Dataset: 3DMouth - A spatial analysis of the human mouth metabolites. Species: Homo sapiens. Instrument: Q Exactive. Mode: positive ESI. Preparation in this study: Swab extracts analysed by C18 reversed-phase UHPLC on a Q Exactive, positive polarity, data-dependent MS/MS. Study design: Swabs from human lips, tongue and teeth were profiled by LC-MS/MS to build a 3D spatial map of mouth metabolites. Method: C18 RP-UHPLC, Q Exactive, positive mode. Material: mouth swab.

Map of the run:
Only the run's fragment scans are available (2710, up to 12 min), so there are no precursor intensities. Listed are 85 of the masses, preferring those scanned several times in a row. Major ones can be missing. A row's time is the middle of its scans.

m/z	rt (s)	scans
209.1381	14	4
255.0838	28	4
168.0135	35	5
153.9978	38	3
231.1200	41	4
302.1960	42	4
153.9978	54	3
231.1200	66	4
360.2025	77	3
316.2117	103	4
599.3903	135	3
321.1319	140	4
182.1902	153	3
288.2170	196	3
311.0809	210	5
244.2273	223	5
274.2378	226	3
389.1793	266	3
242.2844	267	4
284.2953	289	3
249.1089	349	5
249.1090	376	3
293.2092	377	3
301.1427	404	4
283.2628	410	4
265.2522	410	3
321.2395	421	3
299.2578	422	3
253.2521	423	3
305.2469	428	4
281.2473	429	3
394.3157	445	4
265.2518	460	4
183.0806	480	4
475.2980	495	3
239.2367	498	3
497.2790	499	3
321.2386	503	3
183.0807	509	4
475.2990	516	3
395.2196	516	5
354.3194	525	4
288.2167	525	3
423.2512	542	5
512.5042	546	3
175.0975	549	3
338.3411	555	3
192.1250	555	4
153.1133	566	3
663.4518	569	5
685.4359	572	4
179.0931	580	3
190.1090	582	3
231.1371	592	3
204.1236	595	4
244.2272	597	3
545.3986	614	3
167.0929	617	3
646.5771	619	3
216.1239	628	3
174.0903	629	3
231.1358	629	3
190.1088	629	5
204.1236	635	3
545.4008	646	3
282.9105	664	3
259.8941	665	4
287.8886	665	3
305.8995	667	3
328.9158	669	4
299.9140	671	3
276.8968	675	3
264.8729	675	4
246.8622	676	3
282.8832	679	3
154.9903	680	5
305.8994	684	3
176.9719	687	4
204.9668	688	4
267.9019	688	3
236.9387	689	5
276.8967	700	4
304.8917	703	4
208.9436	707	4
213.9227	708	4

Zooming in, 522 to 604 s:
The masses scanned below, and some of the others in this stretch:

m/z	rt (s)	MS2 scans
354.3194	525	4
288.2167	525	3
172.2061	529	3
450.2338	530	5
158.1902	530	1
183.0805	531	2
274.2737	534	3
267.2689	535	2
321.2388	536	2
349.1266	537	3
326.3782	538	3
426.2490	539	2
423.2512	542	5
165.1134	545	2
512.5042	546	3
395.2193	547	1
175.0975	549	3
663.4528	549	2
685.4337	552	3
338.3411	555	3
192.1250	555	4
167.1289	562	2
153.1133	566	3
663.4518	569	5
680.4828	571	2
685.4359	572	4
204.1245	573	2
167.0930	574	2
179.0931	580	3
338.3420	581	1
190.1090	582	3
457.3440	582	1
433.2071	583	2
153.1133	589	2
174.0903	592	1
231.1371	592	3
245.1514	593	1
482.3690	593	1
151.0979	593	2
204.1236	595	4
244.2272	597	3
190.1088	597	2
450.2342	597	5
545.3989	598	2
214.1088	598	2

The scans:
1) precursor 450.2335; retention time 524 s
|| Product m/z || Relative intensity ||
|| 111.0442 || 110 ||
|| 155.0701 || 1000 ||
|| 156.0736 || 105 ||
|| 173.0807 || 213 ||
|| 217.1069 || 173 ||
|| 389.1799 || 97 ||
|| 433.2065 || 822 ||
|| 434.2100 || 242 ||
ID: [M+NH4]+ of C20H32O10, probably 1,4,7,14,17,20-hexaoxacyclohexacosane-8,13,21,26-tetrone, O=C1CCCCC(=O)OCCOCCOC(=O)CCCCC(=O)OCCOCCO1.
Candidates for C20H32O10 [M+NH4]+, with the chance of each:
- 1,4,7,14,17,20-hexaoxacyclohexacosane-8,13,21,26-tetrone, O=C1CCCCC(=O)OCCOCCOC(=O)CCCCC(=O)OCCOCCO1: 0.74
- other: 0.26
Peaks:
- 433.2065 C20H33O10+
- 389.1799 C18H29O9+
- 217.1069 C10H17O5+
- 173.0807 C8H13O4+
- 155.0701 C8H11O3+
- 111.0442 C6H7O2+

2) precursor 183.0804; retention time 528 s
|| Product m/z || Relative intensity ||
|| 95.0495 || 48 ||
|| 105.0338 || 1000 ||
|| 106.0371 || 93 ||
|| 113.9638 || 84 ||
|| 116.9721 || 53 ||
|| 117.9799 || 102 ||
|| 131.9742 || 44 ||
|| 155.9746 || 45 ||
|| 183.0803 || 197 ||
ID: Tentative composition C11H12NaO+. This ion alone may not settle the call.
Peaks:
- 183.0803 C11H12NaO+ (precursor)
- 105.0338 C7H5O+
- 95.0495 C6H7O+

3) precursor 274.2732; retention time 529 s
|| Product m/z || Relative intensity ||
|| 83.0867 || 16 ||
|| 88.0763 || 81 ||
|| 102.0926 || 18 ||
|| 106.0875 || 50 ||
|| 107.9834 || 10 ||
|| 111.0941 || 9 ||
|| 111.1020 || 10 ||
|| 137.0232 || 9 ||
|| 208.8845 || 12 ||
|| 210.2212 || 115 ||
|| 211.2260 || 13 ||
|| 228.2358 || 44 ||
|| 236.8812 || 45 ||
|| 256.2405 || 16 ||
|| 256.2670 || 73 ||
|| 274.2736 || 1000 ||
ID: Tentative composition C16H36NO2+. This scan alone may not settle the call.
Peaks:
- 274.2736 C16H36NO2+ (precursor)
- 256.2670 C16H34NO+
- 228.2358 C14H30NO+
- 210.2212 C14H28N+
- 83.0867 C6H11+

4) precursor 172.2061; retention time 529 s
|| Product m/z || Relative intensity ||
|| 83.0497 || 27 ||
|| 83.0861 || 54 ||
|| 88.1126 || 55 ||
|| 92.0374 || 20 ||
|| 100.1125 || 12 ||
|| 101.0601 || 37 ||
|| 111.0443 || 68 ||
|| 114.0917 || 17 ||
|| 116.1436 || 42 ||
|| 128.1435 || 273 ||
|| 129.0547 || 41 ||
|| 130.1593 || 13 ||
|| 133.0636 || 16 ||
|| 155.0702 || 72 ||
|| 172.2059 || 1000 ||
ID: Likely formula C11H25N ([M+H]+, ion C11H26N+).
Peaks:
- 172.2059 C11H26N+ (precursor)
- 130.1593 C8H20N+
- 128.1435 C8H18N+
- 116.1436 C7H18N+
- 100.1125 C6H14N+
- 88.1126 C5H14N+
- 83.0861 C6H11+

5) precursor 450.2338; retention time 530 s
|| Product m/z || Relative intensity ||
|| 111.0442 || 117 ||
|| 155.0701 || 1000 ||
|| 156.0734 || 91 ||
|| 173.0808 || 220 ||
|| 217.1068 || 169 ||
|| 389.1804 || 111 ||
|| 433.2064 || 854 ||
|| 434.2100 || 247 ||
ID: [M+NH4]+ of C20H32O10, probably 1,4,7,14,17,20-hexaoxacyclohexacosane-8,13,21,26-tetrone, O=C1CCCCC(=O)OCCOCCOC(=O)CCCCC(=O)OCCOCCO1.
Candidates for C20H32O10 [M+NH4]+, with the chance of each:
- 1,4,7,14,17,20-hexaoxacyclohexacosane-8,13,21,26-tetrone, O=C1CCCCC(=O)OCCOCCOC(=O)CCCCC(=O)OCCOCCO1: 0.74
- other: 0.26
Peaks:
- 433.2064 C20H33O10+
- 389.1804 C18H29O9+
- 217.1068 C10H17O5+
- 173.0808 C8H13O4+
- 155.0701 C8H11O3+
- 111.0442 C6H7O2+

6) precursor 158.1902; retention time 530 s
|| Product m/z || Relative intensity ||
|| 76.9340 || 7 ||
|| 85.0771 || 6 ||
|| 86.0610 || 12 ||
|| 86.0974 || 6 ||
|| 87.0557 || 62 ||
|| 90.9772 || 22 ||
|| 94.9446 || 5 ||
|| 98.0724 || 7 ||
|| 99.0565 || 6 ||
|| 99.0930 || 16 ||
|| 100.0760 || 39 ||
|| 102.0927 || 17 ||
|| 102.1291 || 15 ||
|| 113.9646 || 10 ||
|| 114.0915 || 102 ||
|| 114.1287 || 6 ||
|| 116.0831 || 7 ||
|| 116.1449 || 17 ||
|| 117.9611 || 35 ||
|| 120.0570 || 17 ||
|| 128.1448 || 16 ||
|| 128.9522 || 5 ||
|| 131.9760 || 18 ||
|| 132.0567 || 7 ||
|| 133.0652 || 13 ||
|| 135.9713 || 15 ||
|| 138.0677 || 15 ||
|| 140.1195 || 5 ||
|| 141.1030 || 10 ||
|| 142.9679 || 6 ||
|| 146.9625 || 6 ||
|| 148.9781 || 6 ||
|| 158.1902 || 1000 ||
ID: Low-mass fragments fit 128.1448 C8H18N+, 116.1449 C7H18N+, 114.1287 C7H16N+, 102.1291 C6H16N+, 86.0974 C5H12N+. No formula scored well. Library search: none.

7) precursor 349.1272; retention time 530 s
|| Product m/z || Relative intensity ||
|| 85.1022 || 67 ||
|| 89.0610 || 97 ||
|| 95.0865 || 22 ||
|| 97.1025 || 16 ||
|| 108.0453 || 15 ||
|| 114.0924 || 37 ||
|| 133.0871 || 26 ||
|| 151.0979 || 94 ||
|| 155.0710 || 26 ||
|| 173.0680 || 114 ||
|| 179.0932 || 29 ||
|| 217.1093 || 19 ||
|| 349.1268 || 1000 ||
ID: Low-mass fragments fit 97.1025 C7H13+, 95.0865 C7H11+, 89.0610 C4H9O2+, 85.1022 C6H13+. Often a marker: 89.0610 (polyethylene glycol unit); isomers are possible. Ranked ion formulas (unconfirmed): C13H21N2O9+ 0.16. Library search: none.

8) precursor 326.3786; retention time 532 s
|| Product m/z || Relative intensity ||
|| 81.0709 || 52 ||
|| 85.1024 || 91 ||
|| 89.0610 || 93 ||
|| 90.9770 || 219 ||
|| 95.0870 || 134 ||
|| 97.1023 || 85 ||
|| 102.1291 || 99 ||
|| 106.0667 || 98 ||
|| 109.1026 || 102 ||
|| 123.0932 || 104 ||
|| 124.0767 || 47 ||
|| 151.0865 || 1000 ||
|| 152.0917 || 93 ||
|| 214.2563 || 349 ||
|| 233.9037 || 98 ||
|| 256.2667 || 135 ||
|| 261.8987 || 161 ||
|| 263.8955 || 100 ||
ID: Tentative composition C22H48N+. The call may need more than this one scan.

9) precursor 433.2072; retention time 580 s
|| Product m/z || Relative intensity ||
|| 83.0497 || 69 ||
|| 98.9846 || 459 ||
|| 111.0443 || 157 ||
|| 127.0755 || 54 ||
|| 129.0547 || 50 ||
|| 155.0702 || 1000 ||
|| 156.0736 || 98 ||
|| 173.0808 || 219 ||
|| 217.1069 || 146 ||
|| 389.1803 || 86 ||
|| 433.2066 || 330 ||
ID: Tentatively 1,4,7,14,17,20-hexaoxacyclohexacosane-8,13,21,26-tetrone, O=C1CCCCC(=O)OCCOCCOC(=O)CCCCC(=O)OCCOCCO1 (C20H32O10, [M+H]+). Likely class: Carboxylic acids and derivatives.
Candidates for C20H32O10 [M+H]+, with the chance of each:
- 1,4,7,14,17,20-hexaoxacyclohexacosane-8,13,21,26-tetrone, O=C1CCCCC(=O)OCCOCCOC(=O)CCCCC(=O)OCCOCCO1: 0.65
- other: 0.35
Peaks:
- 433.2066 C20H33O10+ (precursor)
- 389.1803 C18H29O9+
- 217.1069 C10H17O5+
- 173.0808 C8H13O4+
- 155.0702 C8H11O3+
- 129.0547 C6H9O3+
- 127.0755 C7H11O2+
- 111.0443 C6H7O2+
- 83.0497 C5H7O+

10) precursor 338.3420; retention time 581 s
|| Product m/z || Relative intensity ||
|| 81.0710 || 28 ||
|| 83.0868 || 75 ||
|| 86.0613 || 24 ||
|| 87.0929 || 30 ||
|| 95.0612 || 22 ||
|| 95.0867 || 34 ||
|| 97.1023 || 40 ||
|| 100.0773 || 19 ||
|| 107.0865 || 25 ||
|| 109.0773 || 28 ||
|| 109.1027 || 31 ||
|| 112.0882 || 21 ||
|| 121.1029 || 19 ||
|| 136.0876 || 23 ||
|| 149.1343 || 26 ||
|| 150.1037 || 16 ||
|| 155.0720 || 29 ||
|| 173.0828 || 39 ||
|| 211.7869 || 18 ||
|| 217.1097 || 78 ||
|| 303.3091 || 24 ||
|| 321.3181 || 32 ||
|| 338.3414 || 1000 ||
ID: Likely formula C22H43NO ([M+H]+, ion C22H44NO+).
Peaks:
- 338.3414 C22H44NO+ (precursor)
- 321.3181 C22H41O+
- 303.3091 C22H39+
- 149.1343 C11H17+
- 121.1029 C9H13+
- 109.1027 C8H13+
- 107.0865 C8H11+
- 100.0773 C5H10NO+
- 97.1023 C7H13+
- 95.0867 C7H11+
- 86.0613 C4H8NO+
- 83.0868 C6H11+
- 81.0710 C6H9+

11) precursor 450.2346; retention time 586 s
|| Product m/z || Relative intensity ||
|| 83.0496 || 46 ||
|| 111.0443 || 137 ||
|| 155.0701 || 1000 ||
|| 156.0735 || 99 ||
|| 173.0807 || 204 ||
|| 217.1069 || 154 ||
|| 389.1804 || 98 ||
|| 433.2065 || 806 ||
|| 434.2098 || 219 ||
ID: [M+NH4]+ of C20H32O10, probably 1,4,7,14,17,20-hexaoxacyclohexacosane-8,13,21,26-tetrone, O=C1CCCCC(=O)OCCOCCOC(=O)CCCCC(=O)OCCOCCO1.
Candidates for C20H32O10 [M+NH4]+, with the chance of each:
- 1,4,7,14,17,20-hexaoxacyclohexacosane-8,13,21,26-tetrone, O=C1CCCCC(=O)OCCOCCOC(=O)CCCCC(=O)OCCOCCO1: 0.74
- other: 0.26
Peaks:
- 433.2065 C20H33O10+
- 389.1804 C18H29O9+
- 217.1069 C10H17O5+
- 173.0807 C8H13O4+
- 155.0701 C8H11O3+
- 111.0443 C6H7O2+
- 83.0496 C5H7O+

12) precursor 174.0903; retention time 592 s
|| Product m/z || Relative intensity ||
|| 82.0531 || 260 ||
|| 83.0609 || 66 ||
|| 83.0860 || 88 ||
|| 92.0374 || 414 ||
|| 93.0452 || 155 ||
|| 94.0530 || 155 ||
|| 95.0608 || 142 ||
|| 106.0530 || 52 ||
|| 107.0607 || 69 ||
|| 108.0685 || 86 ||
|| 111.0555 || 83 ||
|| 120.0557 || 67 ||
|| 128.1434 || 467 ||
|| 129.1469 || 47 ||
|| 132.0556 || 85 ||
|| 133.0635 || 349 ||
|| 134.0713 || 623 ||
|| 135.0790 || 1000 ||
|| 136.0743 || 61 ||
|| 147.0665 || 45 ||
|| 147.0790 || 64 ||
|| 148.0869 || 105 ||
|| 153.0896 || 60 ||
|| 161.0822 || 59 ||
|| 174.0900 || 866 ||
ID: Low-mass fragments fit 83.0860 C6H11+. No formula scored well. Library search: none.

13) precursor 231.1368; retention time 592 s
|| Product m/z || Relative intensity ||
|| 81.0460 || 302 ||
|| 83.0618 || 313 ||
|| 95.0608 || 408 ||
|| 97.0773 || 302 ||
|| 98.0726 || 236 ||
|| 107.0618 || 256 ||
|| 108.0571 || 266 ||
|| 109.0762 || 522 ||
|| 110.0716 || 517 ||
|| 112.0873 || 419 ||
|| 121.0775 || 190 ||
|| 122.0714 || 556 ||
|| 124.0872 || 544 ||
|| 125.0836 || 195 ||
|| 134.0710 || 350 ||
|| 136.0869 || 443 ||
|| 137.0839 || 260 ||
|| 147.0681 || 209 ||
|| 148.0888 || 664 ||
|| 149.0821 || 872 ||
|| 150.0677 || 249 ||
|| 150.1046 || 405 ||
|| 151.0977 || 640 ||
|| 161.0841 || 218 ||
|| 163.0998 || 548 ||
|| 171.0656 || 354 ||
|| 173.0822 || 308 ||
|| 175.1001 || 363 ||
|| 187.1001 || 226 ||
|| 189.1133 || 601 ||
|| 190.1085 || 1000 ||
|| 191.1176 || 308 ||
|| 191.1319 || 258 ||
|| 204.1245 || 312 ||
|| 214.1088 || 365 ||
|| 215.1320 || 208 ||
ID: Precursor loses NH3 to 214.1088, HCN to 204.1245. Ranked ion formulas (unconfirmed): C11H15N6+ 0.52; C10H19N2O4+ 0.08. Assuming C11H15N6+: assigned ions: 214.1088 C11H12N5+, 204.1245 C10H14N5+, 191.1319 C10H15N4+, 190.1085 C9H12N5+, 189.1133 C10H13N4+, 187.1001 C10H11N4+, 175.1001 C9H11N4+, 173.0822 C9H9N4+, 171.0656 C9H7N4+, 163.0998 C8H11N4+, 161.0841 C8H9N4+, 151.0977 C7H11N4+, 150.1046 C8H12N3+, 149.0821 C7H9N4+, 148.0888 C8H10N3+, 147.0681 C7H7N4+, 137.0839 C6H9N4+, 136.0869 C7H10N3+, 134.0710 C7H8N3+, 125.0836 C5H9N4+, 124.0872 C6H10N3+, 122.0714 C6H8N3+, 121.0775 C7H9N2+, 112.0873 C5H10N3+, 110.0716 C5H8N3+, 109.0762 C6H9N2+, 108.0571 C5H6N3+, 107.0618 C6H7N2+, 98.0726 C4H8N3+, 97.0773 C5H9N2+, 95.0608 C5H7N2+, 83.0618 C4H7N2+, 81.0460 C4H5N2+. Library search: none.

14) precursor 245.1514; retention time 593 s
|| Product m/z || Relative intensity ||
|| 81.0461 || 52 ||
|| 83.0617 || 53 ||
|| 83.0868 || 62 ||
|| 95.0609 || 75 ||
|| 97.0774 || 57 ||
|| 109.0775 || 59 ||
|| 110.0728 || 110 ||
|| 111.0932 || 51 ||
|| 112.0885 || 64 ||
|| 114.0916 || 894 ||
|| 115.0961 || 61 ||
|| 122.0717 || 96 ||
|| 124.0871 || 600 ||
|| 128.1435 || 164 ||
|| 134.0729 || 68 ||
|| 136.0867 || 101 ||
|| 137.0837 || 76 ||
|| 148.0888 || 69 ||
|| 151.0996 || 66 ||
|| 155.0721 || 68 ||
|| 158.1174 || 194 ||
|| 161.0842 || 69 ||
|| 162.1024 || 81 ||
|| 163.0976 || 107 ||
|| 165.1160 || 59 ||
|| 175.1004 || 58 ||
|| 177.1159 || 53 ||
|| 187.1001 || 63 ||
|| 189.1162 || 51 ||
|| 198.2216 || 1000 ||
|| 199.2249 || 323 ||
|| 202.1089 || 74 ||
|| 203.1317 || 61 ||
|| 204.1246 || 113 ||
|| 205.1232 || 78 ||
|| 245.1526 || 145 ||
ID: Composition C12H17N6+; not identified further. This ion alone may not settle the call.
Peaks:
- 245.1526 C12H17N6+ (precursor)
- 204.1246 C10H14N5+
- 203.1317 C11H15N4+
- 202.1089 C10H12N5+
- 189.1162 C10H13N4+
- 187.1001 C10H11N4+
- 177.1159 C9H13N4+
- 175.1004 C9H11N4+
- 165.1160 C8H13N4+
- 163.0976 C8H11N4+
- 162.1024 C9H12N3+
- 161.0842 C8H9N4+
- 151.0996 C7H11N4+
- 148.0888 C8H10N3+
- 137.0837 C6H9N4+
- 136.0867 C7H10N3+
- 134.0729 C7H8N3+
- 124.0871 C6H10N3+
- 122.0717 C6H8N3+
- 112.0885 C5H10N3+
- 111.0932 C6H11N2+
- 110.0728 C5H8N3+
- 109.0775 C6H9N2+
- 97.0774 C5H9N2+
- 95.0609 C5H7N2+
- 83.0868 C6H11+
- 83.0617 C4H7N2+
- 81.0461 C4H5N2+

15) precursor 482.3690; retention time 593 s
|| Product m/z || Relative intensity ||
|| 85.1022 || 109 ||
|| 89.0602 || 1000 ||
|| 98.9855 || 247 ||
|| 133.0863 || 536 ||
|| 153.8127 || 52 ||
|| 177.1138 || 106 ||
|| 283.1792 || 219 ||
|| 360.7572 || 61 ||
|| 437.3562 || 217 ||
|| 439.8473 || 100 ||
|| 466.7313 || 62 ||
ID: Likely formula C24H48O8 ([M+NH4]+, ion C24H52NO8+). Likely class: Carboxylic acids and derivatives.
Peaks:
- 283.1792 C12H27O7+
- 177.1138 C8H17O4+
- 133.0863 C6H13O3+
- 89.0602 C4H9O2+
- 85.1022 C6H13+

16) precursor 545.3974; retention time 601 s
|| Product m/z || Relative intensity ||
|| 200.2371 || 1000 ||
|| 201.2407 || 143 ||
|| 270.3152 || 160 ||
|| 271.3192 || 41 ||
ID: Ranked ion formulas (unconfirmed): C32H53N2O5+ 0.08. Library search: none.

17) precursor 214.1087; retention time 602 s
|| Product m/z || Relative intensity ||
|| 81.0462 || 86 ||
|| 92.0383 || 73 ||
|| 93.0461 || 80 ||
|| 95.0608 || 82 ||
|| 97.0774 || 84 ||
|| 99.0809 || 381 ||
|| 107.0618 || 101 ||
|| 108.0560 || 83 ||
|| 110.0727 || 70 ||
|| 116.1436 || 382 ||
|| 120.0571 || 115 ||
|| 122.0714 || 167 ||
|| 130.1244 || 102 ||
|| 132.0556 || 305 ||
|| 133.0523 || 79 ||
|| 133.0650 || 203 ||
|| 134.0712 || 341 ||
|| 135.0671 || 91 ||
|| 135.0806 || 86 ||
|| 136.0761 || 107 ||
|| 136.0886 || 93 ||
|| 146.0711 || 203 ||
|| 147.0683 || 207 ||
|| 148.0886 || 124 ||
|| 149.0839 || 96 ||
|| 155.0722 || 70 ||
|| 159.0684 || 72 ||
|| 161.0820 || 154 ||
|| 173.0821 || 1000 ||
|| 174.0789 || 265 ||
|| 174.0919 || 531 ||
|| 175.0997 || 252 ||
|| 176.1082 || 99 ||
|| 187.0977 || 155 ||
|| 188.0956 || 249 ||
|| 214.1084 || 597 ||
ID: Composition C11H12N5+; not identified further. This scan alone may not settle the call.
Peaks:
- 214.1084 C11H12N5+ (precursor)
- 188.0956 C9H10N5+
- 187.0977 C10H11N4+
- 175.0997 C9H11N4+
- 174.0789 C8H8N5+
- 173.0821 C9H9N4+
- 161.0820 C8H9N4+
- 159.0684 C8H7N4+
- 149.0839 C7H9N4+
- 148.0886 C8H10N3+
- 147.0683 C7H7N4+
- 146.0711 C8H8N3+
- 136.0886 C7H10N3+
- 135.0671 C6H7N4+
- 134.0712 C7H8N3+
- 133.0523 C6H5N4+
- 132.0556 C7H6N3+
- 122.0714 C6H8N3+
- 120.0571 C6H6N3+
- 110.0727 C5H8N3+
- 108.0560 C5H6N3+
- 107.0618 C6H7N2+
- 97.0774 C5H9N2+
- 95.0608 C5H7N2+
- 93.0461 C5H5N2+
- 81.0462 C4H5N2+

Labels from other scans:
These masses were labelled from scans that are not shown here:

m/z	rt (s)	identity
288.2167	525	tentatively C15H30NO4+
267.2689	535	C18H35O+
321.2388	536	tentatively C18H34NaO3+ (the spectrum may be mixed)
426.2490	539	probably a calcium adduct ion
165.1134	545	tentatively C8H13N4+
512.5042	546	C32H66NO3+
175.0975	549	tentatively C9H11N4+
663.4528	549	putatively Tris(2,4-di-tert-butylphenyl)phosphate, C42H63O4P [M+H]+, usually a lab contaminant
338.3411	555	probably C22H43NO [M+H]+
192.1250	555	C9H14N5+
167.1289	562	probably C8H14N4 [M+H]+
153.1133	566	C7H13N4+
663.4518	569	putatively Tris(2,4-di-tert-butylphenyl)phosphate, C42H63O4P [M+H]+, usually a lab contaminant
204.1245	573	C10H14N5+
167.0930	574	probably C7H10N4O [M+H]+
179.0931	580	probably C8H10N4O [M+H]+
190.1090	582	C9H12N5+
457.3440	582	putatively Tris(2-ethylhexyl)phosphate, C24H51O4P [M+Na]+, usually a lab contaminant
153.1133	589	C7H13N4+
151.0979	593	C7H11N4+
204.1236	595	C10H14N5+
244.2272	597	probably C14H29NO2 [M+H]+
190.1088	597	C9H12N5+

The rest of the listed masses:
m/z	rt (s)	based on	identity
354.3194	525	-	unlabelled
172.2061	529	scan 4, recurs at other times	probably C11H25N [M+H]+ (perhaps background, or a peak's tail)
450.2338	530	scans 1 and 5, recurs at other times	likely 1,4,7,14,17,20-hexaoxacyclohexacosane-8,13,21,26-tetrone, C20H32O10 [M+NH4]+, usually a lab contaminant (perhaps background, or a peak's tail)
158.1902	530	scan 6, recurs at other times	unlabelled (perhaps background, or a peak's tail)
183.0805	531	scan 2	tentatively C11H12NaO+
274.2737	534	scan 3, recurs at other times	tentatively C16H36NO2+ (perhaps background, or a peak's tail)
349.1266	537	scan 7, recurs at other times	unlabelled (perhaps background, or a peak's tail)
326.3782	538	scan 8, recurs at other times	tentatively C22H48N+ (perhaps background, or a peak's tail)
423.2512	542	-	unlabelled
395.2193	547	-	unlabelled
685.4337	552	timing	probably [M+Na]+ of the molecule that gives 663.4528 (putatively Tris(2,4-di-tert-butylphenyl)phosphate), usually a lab contaminant
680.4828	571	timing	probably [M+NH4]+ of the molecule that gives 663.4518 (putatively Tris(2,4-di-tert-butylphenyl)phosphate), usually a lab contaminant
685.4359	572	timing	probably [M+Na]+ of the molecule that gives 663.4518 (putatively Tris(2,4-di-tert-butylphenyl)phosphate), usually a lab contaminant
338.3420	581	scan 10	probably C22H43NO [M+H]+
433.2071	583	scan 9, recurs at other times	tentatively 1,4,7,14,17,20-hexaoxacyclohexacosane-8,13,21,26-tetrone, C20H32O10 [M+H]+, usually a lab contaminant (perhaps background, or a peak's tail)
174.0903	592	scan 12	unlabelled
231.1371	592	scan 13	unlabelled
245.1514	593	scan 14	probably C12H17N6+
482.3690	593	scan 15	probably C24H48O8 [M+NH4]+
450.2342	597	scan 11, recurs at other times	likely 1,4,7,14,17,20-hexaoxacyclohexacosane-8,13,21,26-tetrone, C20H32O10 [M+NH4]+, usually a lab contaminant (perhaps background, or a peak's tail)
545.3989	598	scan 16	unlabelled
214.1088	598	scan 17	probably C11H12N5+

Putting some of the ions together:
- At 549 s, 2 masses probably come from one molecule, putatively Tris(2,4-di-tert-butylphenyl)phosphate (C42H63O4P), usually a lab contaminant: 663.4528 [M+H]+ and 685.4337 [M+Na]+.
- At 569 s, 3 masses probably come from one molecule, putatively Tris(2,4-di-tert-butylphenyl)phosphate (C42H63O4P), usually a lab contaminant: 663.4518 [M+H]+, 685.4359 [M+Na]+ and 680.4828 [M+NH4]+.